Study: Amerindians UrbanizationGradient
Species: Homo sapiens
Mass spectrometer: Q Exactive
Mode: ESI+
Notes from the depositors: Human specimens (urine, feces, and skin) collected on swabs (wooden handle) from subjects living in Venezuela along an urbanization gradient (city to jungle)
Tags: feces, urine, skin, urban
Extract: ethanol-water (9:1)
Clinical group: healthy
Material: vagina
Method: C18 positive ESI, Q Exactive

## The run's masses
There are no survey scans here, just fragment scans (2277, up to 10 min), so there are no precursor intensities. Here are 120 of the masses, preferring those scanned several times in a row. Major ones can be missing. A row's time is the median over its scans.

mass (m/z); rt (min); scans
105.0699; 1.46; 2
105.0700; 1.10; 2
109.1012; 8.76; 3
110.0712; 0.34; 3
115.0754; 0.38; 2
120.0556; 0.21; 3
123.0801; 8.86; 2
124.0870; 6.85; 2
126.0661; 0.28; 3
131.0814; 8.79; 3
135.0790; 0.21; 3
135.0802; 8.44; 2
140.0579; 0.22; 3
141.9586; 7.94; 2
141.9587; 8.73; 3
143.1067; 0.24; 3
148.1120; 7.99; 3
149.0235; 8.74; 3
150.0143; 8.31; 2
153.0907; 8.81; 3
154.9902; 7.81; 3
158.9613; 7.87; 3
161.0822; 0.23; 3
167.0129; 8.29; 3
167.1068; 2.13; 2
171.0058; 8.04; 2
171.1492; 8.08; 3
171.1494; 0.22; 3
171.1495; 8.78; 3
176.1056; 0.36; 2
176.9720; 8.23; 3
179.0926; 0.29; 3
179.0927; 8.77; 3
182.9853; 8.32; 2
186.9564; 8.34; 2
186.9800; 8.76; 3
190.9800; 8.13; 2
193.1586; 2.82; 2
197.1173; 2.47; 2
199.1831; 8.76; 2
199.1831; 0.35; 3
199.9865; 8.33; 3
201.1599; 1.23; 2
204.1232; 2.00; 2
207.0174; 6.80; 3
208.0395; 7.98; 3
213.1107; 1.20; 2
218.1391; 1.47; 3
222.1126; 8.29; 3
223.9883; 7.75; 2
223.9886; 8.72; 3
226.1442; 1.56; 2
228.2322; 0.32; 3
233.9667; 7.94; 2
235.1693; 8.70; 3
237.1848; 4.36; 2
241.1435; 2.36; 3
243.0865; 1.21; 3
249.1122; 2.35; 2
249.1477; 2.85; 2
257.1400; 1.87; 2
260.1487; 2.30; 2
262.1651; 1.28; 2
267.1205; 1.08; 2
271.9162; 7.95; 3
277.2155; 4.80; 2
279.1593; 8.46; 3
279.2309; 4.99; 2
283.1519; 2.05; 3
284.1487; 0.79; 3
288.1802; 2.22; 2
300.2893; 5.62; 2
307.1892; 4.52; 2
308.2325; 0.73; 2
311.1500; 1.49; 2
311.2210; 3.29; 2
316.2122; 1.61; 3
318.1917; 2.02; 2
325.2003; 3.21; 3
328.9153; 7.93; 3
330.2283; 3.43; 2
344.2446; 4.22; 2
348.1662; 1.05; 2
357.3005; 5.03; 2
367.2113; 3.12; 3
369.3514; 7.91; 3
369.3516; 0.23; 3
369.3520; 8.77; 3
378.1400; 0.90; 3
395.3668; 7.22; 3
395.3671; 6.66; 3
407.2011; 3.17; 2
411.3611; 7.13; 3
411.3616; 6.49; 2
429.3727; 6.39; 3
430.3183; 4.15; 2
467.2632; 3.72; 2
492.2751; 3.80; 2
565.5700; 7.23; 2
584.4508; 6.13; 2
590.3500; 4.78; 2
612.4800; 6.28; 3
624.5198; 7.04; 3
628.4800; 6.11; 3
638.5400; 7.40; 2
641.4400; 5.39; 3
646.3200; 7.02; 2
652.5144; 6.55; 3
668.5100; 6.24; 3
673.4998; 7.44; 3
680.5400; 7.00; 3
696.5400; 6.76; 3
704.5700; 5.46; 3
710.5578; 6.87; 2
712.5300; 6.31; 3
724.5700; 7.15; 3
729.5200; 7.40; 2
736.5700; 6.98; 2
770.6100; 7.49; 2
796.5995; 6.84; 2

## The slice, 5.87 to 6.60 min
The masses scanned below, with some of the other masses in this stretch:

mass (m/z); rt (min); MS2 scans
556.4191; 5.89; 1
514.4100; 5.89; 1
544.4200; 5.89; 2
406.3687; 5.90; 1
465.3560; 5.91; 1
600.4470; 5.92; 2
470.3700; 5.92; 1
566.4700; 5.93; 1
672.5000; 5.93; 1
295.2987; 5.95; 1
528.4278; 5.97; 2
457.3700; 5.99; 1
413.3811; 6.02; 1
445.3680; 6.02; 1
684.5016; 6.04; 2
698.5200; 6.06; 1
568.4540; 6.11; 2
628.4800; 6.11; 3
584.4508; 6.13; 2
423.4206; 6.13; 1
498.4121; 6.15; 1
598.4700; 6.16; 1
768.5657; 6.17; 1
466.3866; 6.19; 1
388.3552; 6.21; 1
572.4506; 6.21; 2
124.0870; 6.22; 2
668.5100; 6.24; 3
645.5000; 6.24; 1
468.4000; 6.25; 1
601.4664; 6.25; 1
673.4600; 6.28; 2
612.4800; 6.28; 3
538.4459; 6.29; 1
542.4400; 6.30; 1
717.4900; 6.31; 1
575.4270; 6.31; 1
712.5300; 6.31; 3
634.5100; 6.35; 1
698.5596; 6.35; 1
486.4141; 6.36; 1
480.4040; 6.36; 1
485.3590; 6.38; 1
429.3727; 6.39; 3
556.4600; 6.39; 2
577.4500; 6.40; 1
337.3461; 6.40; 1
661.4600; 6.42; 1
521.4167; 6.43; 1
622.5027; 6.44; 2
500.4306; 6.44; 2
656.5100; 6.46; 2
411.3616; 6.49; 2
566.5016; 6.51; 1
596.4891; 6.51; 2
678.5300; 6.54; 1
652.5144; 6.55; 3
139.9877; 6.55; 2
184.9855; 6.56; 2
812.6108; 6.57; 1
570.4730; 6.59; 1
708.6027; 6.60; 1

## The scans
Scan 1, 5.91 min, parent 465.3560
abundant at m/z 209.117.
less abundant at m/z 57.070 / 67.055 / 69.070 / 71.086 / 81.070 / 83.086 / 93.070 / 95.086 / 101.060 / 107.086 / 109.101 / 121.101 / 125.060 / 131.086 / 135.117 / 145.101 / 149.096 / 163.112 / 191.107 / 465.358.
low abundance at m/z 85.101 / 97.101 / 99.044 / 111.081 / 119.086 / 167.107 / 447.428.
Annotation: Tentative composition C28H49O5+. Possibly formed in the source.
Peak assignments: m/z 57.070 C4H9+ | m/z 67.055 C5H7+ | m/z 69.070 C5H9+ | m/z 71.086 C5H11+ | m/z 81.070 C6H9+ | m/z 83.086 C6H11+ | m/z 85.101 C6H13+ | m/z 93.070 C7H9+ | m/z 95.086 C7H11+ | m/z 97.101 C7H13+ | m/z 99.044 C5H7O2+ | m/z 101.060 C5H9O2+ | m/z 107.086 C8H11+ | m/z 109.101 C8H13+ | m/z 111.081 C7H11O+ | m/z 119.086 C9H11+ | m/z 125.060 C7H9O2+ | m/z 131.086 C10H11+ | m/z 135.117 C10H15+ | m/z 145.101 C11H13+ | m/z 149.096 C10H13O+ | m/z 163.112 C11H15O+ | m/z 167.107 C10H15O2+ | m/z 191.107 C12H15O2+ | m/z 209.117 C12H17O3+ | m/z 465.358 precursor

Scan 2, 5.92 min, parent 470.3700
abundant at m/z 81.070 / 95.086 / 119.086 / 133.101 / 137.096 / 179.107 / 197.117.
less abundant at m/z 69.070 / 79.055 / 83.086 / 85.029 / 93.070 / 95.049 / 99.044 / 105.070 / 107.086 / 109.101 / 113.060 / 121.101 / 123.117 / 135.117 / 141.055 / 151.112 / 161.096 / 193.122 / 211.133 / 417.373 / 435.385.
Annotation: Low-mass fragments fit 135.117 C10H15+, 123.117 C9H15+, 119.086 C9H11+, 109.101 C8H13+, 107.086 C8H11+, 105.070 C8H9+, 95.086 C7H11+, 93.070 C7H9+, 85.029 C4H5O2+, 83.086 C6H11+, 81.070 C6H9+, 79.055 C6H7+, 69.070 C5H9+.

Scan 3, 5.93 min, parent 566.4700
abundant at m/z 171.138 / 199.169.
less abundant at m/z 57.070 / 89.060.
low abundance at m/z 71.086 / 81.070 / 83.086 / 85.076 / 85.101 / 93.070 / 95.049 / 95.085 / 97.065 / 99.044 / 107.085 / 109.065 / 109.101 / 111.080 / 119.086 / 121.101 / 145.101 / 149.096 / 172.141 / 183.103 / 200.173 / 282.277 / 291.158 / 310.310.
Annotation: Low-mass fragments fit 95.085 C7H11+, 89.060 C4H9O2+, 81.070 C6H9+, 71.086 C5H11+, 57.070 C4H9+.

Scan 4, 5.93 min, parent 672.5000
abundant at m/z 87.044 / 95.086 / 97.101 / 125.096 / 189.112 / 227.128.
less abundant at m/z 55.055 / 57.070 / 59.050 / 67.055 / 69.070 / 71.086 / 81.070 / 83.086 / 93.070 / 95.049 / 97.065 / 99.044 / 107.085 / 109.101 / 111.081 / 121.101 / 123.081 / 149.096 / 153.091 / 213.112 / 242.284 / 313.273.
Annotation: Tentative composition C37H70NO9+.
Peak assignments: m/z 55.055 C4H7+ | m/z 57.070 C4H9+ | m/z 59.050 C3H7O+ | m/z 67.055 C5H7+ | m/z 69.070 C5H9+ | m/z 71.086 C5H11+ | m/z 81.070 C6H9+ | m/z 83.086 C6H11+ | m/z 87.044 C4H7O2+ | m/z 93.070 C7H9+ | m/z 95.049 C6H7O+ | m/z 95.086 C7H11+ | m/z 97.065 C6H9O+ | m/z 97.101 C7H13+ | m/z 99.044 C5H7O2+ | m/z 107.085 C8H11+ | m/z 109.101 C8H13+ | m/z 111.081 C7H11O+ | m/z 149.096 C10H13O+ | m/z 153.091 C9H13O2+ | m/z 189.112 C9H17O4+ | m/z 213.112 C11H17O4+ | m/z 227.128 C12H19O4+ | m/z 242.284 C16H36N+ | m/z 313.273 C19H37O3+

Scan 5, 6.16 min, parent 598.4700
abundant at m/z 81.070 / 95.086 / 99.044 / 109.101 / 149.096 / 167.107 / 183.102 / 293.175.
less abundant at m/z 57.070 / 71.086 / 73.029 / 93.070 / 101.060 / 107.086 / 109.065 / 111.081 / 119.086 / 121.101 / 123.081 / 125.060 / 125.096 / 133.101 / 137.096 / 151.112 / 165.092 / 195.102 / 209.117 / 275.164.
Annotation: Tentative formulas, best first: C34H64NO7+ 0.34. Low-mass fragments fit 151.112 C10H15O+, 149.096 C10H13O+, 137.096 C9H13O+, 119.086 C9H11+, 109.101 C8H13+, 109.065 C7H9O+, 107.086 C8H11+, 101.060 C5H9O2+, 95.086 C7H11+, 93.070 C7H9+, 81.070 C6H9+, 73.029 C3H5O2+, 71.086 C5H11+, 57.070 C4H9+.

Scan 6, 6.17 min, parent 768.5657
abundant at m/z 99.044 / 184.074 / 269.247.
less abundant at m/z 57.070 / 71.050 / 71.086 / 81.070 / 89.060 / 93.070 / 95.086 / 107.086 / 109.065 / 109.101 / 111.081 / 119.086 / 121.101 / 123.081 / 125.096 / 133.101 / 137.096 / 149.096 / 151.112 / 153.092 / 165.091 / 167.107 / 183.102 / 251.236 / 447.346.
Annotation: Low-mass fragments fit 149.096 C10H13O+, 119.086 C9H11+, 111.081 C7H11O+, 109.101 C8H13+, 109.065 C7H9O+, 107.086 C8H11+, 95.086 C7H11+, 93.070 C7H9+, 89.060 C4H9O2+, 81.070 C6H9+, 71.086 C5H11+, 71.050 C4H7O+, 57.070 C4H9+.

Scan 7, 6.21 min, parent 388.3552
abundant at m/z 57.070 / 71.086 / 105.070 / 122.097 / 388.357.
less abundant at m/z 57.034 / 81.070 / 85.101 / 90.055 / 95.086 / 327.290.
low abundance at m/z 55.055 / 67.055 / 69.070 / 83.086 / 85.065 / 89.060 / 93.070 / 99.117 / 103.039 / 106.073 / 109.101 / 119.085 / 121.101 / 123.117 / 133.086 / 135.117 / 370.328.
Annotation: Likely formula C26H45NO ([M+H]+, ion C26H46NO+). This scan alone may not settle the call.
Peak assignments: m/z 57.034 C3H5O+ | m/z 57.070 C4H9+ | m/z 71.086 C5H11+ | m/z 81.070 C6H9+ | m/z 83.086 C6H11+ | m/z 85.065 C5H9O+ | m/z 85.101 C6H13+ | m/z 93.070 C7H9+ | m/z 95.086 C7H11+ | m/z 99.117 C7H15+ | m/z 105.070 C8H9+ | m/z 109.101 C8H13+ | m/z 122.097 C8H12N+ | m/z 388.357 precursor
Structure candidates for C26H45NO [M+H]+, most likely first: 0.14 N-(2-phenylethyl)octadecanamide, CCCCCCCCCCCCCCCCCC(=O)NCCc1ccccc1 (in silico) | 0.06 CCCCCCCCC=CCCCCCCCCNCCc1ccc(O)cc1 | 0.80 other

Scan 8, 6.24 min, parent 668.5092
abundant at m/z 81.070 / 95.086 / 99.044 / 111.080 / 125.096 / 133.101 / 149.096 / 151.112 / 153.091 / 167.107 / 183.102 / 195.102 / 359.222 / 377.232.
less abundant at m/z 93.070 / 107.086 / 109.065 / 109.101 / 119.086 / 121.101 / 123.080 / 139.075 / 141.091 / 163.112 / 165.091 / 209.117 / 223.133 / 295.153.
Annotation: Likely formula C38H66O8 ([M+NH4]+, ion C38H70NO8+).
Peak assignments: m/z 81.070 C6H9+ | m/z 93.070 C7H9+ | m/z 95.086 C7H11+ | m/z 99.044 C5H7O2+ | m/z 107.086 C8H11+ | m/z 109.065 C7H9O+ | m/z 109.101 C8H13+ | m/z 111.080 C7H11O+ | m/z 119.086 C9H11+ | m/z 139.075 C8H11O2+ | m/z 141.091 C8H13O2+ | m/z 149.096 C10H13O+ | m/z 151.112 C10H15O+ | m/z 153.091 C9H13O2+ | m/z 163.112 C11H15O+ | m/z 165.091 C10H13O2+ | m/z 167.107 C10H15O2+ | m/z 183.102 C10H15O3+ | m/z 195.102 C11H15O3+ | m/z 209.117 C12H17O3+ | m/z 223.133 C13H19O3+ | m/z 295.153 C16H23O5+ | m/z 359.222 C22H31O4+

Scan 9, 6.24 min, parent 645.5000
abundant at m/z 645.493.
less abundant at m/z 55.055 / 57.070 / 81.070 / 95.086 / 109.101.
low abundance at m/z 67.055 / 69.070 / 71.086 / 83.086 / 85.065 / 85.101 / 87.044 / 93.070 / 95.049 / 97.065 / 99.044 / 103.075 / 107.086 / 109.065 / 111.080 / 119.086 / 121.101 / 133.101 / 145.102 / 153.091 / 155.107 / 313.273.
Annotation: Tentative formulas, best first: C40H70O4P+ 0.15. Low-mass fragments fit 145.102 C11H13+, 119.086 C9H11+, 109.101 C8H13+, 107.086 C8H11+, 99.044 C5H7O2+, 95.086 C7H11+, 95.049 C6H7O+, 93.070 C7H9+, 87.044 C4H7O2+, 85.101 C6H13+, 85.065 C5H9O+, 83.086 C6H11+, 81.070 C6H9+, 71.086 C5H11+, 69.070 C5H9+, 67.055 C5H7+, 57.070 C4H9+, 55.055 C4H7+.

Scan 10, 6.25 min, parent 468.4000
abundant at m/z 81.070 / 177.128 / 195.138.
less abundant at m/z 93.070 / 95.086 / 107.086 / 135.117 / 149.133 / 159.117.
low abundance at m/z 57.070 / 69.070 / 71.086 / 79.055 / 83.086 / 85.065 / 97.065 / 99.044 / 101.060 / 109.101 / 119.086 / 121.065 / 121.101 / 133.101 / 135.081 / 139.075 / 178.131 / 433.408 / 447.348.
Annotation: Low-mass fragments fit 159.117 C12H15+, 149.133 C11H17+, 135.117 C10H15+, 107.086 C8H11+, 99.044 C5H7O2+, 95.086 C7H11+, 93.070 C7H9+, 81.070 C6H9+.

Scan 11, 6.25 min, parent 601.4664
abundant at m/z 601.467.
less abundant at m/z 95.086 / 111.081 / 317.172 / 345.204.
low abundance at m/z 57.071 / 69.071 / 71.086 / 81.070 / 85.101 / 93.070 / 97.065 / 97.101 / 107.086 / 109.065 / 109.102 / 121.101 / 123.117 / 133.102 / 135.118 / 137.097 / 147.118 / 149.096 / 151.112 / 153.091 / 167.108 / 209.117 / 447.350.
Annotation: Low-mass fragments fit 167.108 C10H15O2+, 151.112 C10H15O+, 149.096 C10H13O+, 147.118 C11H15+, 137.097 C9H13O+, 135.118 C10H15+, 123.117 C9H15+, 109.102 C8H13+, 109.065 C7H9O+, 107.086 C8H11+, 97.101 C7H13+, 95.086 C7H11+, 93.070 C7H9+, 85.101 C6H13+, 81.070 C6H9+, 71.086 C5H11+, 69.071 C5H9+, 57.071 C4H9+.

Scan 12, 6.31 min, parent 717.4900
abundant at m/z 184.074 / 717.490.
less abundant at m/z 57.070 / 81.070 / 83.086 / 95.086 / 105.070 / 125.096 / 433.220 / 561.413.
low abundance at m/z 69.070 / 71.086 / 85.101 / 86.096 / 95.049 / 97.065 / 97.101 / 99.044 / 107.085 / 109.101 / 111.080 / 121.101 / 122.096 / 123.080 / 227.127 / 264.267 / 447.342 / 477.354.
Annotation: Low-mass fragments fit 122.096 C8H12N+, 109.101 C8H13+, 107.085 C8H11+, 105.070 C8H9+, 97.101 C7H13+, 95.086 C7H11+, 86.096 C5H12N+, 85.101 C6H13+, 83.086 C6H11+, 81.070 C6H9+, 71.086 C5H11+, 69.070 C5H9+, 57.070 C4H9+.

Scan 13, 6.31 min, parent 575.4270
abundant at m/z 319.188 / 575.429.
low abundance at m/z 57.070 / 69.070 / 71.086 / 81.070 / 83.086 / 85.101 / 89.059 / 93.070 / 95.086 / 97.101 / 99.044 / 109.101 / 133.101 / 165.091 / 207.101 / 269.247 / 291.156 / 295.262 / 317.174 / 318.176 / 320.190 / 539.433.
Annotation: Likely formula C33H60O6 ([M+Na]+, ion C33H60NaO6+).
Peak assignments: m/z 57.070 C4H9+ | m/z 81.070 C6H9+ | m/z 95.086 C7H11+ | m/z 319.188 C17H28NaO4+ | m/z 575.429 precursor

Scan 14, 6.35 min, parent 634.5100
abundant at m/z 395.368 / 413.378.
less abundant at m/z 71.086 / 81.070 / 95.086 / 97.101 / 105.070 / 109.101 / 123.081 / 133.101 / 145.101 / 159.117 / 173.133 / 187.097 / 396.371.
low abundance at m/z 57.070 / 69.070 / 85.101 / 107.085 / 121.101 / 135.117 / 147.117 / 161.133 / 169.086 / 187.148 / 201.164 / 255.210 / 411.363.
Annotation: Low-mass fragments fit 173.133 C13H17+, 161.133 C12H17+, 159.117 C12H15+, 147.117 C11H15+, 145.101 C11H13+, 135.117 C10H15+, 109.101 C8H13+, 107.085 C8H11+, 105.070 C8H9+, 97.101 C7H13+, 95.086 C7H11+, 85.101 C6H13+, 81.070 C6H9+, 71.086 C5H11+, 69.070 C5H9+, 57.070 C4H9+.

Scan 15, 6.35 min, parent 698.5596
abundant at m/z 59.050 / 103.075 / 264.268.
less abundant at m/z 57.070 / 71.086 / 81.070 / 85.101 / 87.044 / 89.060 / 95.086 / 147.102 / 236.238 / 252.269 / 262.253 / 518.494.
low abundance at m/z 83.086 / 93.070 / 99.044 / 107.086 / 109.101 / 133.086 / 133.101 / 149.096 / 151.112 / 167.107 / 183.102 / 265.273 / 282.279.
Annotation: Lipid: HexCer 18:1;O2/16:1 (C40H75NO8, [M+H]+).
Peak assignments: m/z 57.070 C4H9+ | m/z 59.050 C3H7O+ | m/z 71.086 C5H11+ | m/z 81.070 C6H9+ | m/z 83.086 C6H11+ | m/z 85.101 C6H13+ | m/z 87.044 C4H7O2+ | m/z 93.070 C7H9+ | m/z 95.086 C7H11+ | m/z 99.044 C5H7O2+ | m/z 103.075 C5H11O2+ | m/z 107.086 C8H11+ | m/z 109.101 C8H13+ | m/z 147.102 C7H15O3+ | m/z 149.096 C10H13O+ | m/z 151.112 C10H15O+ | m/z 167.107 C10H15O2+ | m/z 183.102 C10H15O3+ | m/z 236.238 C16H30N+ | m/z 252.269 C17H34N+ | m/z 262.253 C18H32N+ | m/z 264.268 C18H34N+ | m/z 282.279 C18H36NO+ | m/z 518.494 C34H64NO2+

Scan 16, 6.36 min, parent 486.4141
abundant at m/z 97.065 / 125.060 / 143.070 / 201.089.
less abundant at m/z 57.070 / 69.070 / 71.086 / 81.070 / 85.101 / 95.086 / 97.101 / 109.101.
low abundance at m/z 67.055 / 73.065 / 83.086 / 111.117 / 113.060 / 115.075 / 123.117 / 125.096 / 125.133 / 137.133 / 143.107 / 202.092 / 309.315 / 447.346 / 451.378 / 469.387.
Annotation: Likely formula C28H52O5 ([M+NH4]+, ion C28H56NO5+).
Peak assignments: m/z 57.070 C4H9+ | m/z 67.055 C5H7+ | m/z 69.070 C5H9+ | m/z 71.086 C5H11+ | m/z 73.065 C4H9O+ | m/z 81.070 C6H9+ | m/z 83.086 C6H11+ | m/z 85.101 C6H13+ | m/z 95.086 C7H11+ | m/z 97.065 C6H9O+ | m/z 97.101 C7H13+ | m/z 109.101 C8H13+ | m/z 111.117 C8H15+ | m/z 115.075 C6H11O2+ | m/z 123.117 C9H15+ | m/z 125.060 C7H9O2+ | m/z 137.133 C10H17+ | m/z 143.070 C7H11O3+ | m/z 143.107 C8H15O2+ | m/z 309.315 C21H41O+ | m/z 451.378 C28H51O4+ loss of H2O + NH3 | m/z 469.387 C28H53O5+ loss of NH3

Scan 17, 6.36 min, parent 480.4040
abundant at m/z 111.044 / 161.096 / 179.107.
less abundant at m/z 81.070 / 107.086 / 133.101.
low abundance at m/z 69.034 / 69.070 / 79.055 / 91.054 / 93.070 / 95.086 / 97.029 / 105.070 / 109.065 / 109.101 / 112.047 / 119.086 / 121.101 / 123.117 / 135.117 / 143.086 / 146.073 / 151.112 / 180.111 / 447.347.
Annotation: Likely formula C29H50O4 ([M+NH4]+, ion C29H54NO4+).
Peak assignments: m/z 69.034 C4H5O+ | m/z 81.070 C6H9+ | m/z 93.070 C7H9+ | m/z 97.029 C5H5O2+ | m/z 105.070 C8H9+ | m/z 107.086 C8H11+ | m/z 111.044 C6H7O2+ | m/z 135.117 C10H15+ | m/z 143.086 C11H11+ | m/z 151.112 C10H15O+ | m/z 161.096 C11H13O+ | m/z 179.107 C11H15O2+

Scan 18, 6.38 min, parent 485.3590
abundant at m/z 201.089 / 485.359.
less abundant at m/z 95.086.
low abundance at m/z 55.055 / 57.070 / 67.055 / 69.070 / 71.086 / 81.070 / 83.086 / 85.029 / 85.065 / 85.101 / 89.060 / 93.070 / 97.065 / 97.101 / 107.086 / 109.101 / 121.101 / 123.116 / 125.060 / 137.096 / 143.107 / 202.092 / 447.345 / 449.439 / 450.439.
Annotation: Comes out with scan 17, and the two masses fit one molecule, C29H50O4, as [M+NH4]+ there and [M+Na]+ here. The ion is then C29H50NaO4+.
Peak assignments: m/z 57.070 C4H9+ | m/z 67.055 C5H7+ | m/z 69.070 C5H9+ | m/z 71.086 C5H11+ | m/z 81.070 C6H9+ | m/z 83.086 C6H11+ | m/z 85.029 C4H5O2+ | m/z 85.065 C5H9O+ | m/z 85.101 C6H13+ | m/z 93.070 C7H9+ | m/z 95.086 C7H11+ | m/z 97.101 C7H13+ | m/z 109.101 C8H13+ | m/z 123.116 C9H15+ | m/z 137.096 C9H13O+ | m/z 201.089 C11H14NaO2+ | m/z 485.359 precursor

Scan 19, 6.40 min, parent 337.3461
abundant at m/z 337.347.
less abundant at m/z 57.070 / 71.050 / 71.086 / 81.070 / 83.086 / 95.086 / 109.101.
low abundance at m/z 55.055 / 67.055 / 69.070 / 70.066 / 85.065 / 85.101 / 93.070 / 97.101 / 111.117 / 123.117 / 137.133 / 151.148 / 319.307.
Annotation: Composition C23H45O+; not identified further.
Peak assignments: m/z 55.055 C4H7+ | m/z 57.070 C4H9+ | m/z 67.055 C5H7+ | m/z 69.070 C5H9+ | m/z 71.050 C4H7O+ | m/z 71.086 C5H11+ | m/z 81.070 C6H9+ | m/z 83.086 C6H11+ | m/z 85.065 C5H9O+ | m/z 85.101 C6H13+ | m/z 95.086 C7H11+ | m/z 97.101 C7H13+ | m/z 109.101 C8H13+ | m/z 111.117 C8H15+ | m/z 123.117 C9H15+ | m/z 137.133 C10H17+ | m/z 337.347 precursor
Structure candidates for C23H46O2 [M+H-H2O]+, most likely first: 0.11 6-Hydroxy-4-tricosanone, CCCCCCCCCCCCCCCCCC(O)CC(=O)CCC | 0.04 CCCCCCCCCCCCCCCCCCCC(=O)CCCO (in silico) | 0.85 other

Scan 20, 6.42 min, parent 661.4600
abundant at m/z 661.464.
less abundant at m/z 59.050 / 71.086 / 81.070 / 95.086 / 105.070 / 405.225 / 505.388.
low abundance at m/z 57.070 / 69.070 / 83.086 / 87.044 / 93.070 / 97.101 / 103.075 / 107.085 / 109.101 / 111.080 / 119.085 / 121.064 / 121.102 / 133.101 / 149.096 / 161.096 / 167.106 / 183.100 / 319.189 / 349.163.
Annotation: Tentative formulas, best first: C39H66O6P+ 0.37. Low-mass fragments fit 119.085 C9H11+, 109.101 C8H13+, 107.085 C8H11+, 105.070 C8H9+, 97.101 C7H13+, 95.086 C7H11+, 93.070 C7H9+, 87.044 C4H7O2+, 83.086 C6H11+, 81.070 C6H9+, 71.086 C5H11+, 69.070 C5H9+, 59.050 C3H7O+, 57.070 C4H9+.

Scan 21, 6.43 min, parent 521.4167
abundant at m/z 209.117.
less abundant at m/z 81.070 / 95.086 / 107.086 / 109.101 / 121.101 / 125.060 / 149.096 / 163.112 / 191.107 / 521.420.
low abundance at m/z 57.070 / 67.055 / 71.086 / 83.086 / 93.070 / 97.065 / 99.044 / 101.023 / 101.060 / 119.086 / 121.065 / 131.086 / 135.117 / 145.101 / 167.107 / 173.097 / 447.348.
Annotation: Tentative formulas, best first: C27H57N2O7+ 0.21. Low-mass fragments fit 145.101 C11H13+, 135.117 C10H15+, 131.086 C10H11+, 119.086 C9H11+, 109.101 C8H13+, 107.086 C8H11+, 101.060 C5H9O2+, 101.023 C4H5O3+, 95.086 C7H11+, 93.070 C7H9+, 81.070 C6H9+, 71.086 C5H11+, 57.070 C4H9+.

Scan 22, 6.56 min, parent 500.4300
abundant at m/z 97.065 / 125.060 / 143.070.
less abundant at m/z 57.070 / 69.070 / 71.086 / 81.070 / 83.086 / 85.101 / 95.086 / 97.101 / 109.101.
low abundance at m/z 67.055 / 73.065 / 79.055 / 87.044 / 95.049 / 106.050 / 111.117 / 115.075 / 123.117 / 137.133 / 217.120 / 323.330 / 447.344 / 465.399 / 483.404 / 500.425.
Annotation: Formula only (level 4): C29H54O5, [M+NH4]+.
Peak assignments: m/z 57.070 C4H9+ | m/z 67.055 C5H7+ | m/z 69.070 C5H9+ | m/z 71.086 C5H11+ | m/z 79.055 C6H7+ | m/z 81.070 C6H9+ | m/z 83.086 C6H11+ | m/z 85.101 C6H13+ | m/z 87.044 C4H7O2+ | m/z 95.086 C7H11+ | m/z 97.065 C6H9O+ | m/z 97.101 C7H13+ | m/z 109.101 C8H13+ | m/z 111.117 C8H15+ | m/z 115.075 C6H11O2+ | m/z 123.117 C9H15+ | m/z 125.060 C7H9O2+ | m/z 137.133 C10H17+ | m/z 143.070 C7H11O3+ | m/z 323.330 C22H43O+ | m/z 500.425 precursor

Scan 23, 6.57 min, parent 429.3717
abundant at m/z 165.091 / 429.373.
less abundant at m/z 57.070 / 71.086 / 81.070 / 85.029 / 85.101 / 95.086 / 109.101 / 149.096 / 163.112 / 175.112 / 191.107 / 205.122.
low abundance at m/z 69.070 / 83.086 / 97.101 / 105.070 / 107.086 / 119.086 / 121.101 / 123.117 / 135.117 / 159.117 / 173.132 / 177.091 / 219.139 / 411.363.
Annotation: Composition C29H49O2+; not identified further. Class: Prenol lipids.
Peak assignments: m/z 57.070 C4H9+ | m/z 69.070 C5H9+ | m/z 71.086 C5H11+ | m/z 81.070 C6H9+ | m/z 83.086 C6H11+ | m/z 85.029 C4H5O2+ | m/z 85.101 C6H13+ | m/z 95.086 C7H11+ | m/z 97.101 C7H13+ | m/z 107.086 C8H11+ | m/z 109.101 C8H13+ | m/z 123.117 C9H15+ | m/z 135.117 C10H15+ | m/z 149.096 C10H13O+ | m/z 159.117 C12H15+ | m/z 163.112 C11H15O+ | m/z 165.091 C10H13O2+ | m/z 173.132 C13H17+ | m/z 175.112 C12H15O+ | m/z 177.091 C11H13O2+ | m/z 191.107 C12H15O2+ | m/z 205.122 C13H17O2+ | m/z 219.139 C14H19O2+ | m/z 411.363 C29H47O+ loss of H2O | m/z 429.373 precursor

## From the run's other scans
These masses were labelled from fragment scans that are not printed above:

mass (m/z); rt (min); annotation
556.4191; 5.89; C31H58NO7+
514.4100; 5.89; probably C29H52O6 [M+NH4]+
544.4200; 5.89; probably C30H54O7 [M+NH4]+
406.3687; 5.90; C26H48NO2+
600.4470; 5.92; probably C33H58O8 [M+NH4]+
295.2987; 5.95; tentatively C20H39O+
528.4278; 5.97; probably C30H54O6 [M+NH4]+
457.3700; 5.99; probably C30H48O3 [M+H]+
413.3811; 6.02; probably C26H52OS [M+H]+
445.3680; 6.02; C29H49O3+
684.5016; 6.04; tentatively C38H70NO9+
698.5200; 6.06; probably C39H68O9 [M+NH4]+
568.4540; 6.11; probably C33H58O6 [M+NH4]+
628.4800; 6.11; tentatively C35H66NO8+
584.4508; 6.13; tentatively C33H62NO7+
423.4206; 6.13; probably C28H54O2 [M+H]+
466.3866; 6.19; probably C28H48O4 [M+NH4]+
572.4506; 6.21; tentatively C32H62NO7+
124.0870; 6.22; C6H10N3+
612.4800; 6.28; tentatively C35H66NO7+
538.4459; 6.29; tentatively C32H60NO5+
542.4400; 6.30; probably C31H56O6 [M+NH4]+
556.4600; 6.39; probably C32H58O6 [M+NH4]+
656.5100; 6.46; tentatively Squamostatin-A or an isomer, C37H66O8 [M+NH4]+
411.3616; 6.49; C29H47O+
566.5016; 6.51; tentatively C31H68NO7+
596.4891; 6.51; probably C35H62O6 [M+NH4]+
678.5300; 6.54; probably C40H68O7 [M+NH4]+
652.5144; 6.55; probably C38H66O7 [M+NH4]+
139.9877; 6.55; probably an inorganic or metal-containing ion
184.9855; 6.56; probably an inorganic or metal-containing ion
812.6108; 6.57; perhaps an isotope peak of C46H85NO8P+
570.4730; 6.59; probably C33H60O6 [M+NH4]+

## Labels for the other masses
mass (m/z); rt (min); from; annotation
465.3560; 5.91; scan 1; tentatively C28H49O5+
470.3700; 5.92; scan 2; unassigned
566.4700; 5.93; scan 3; unassigned
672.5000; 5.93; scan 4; tentatively C37H70NO9+
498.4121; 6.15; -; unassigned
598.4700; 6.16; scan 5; unassigned
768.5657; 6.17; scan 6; unassigned
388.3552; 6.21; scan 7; probably C26H45NO [M+H]+
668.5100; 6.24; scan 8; probably C38H66O8 [M+NH4]+
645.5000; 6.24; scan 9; unassigned
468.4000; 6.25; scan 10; unassigned
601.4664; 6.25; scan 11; unassigned
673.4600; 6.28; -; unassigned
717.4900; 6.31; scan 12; unassigned
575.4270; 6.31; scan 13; probably C33H60O6 [M+Na]+
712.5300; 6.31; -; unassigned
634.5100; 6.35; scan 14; unassigned
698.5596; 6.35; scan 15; HexCer 18:1;O2/16:1, C40H75NO8 [M+H]+
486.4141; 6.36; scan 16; probably C28H52O5 [M+NH4]+
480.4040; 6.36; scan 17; probably C29H50O4 [M+NH4]+
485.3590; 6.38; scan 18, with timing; probably [M+Na]+ of the molecule that gives 480.4040 (C29H50O4)
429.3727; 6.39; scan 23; C29H49O2+
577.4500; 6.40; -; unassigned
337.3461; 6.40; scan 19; C23H45O+
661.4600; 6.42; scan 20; unassigned
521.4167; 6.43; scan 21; unassigned
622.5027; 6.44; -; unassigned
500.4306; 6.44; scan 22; probably C29H54O5 [M+NH4]+
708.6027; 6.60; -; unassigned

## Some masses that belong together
- At 6.36 min, 2 masses probably come from one molecule, C29H50O4: 480.4040 [M+NH4]+ and 485.3590 [M+Na]+.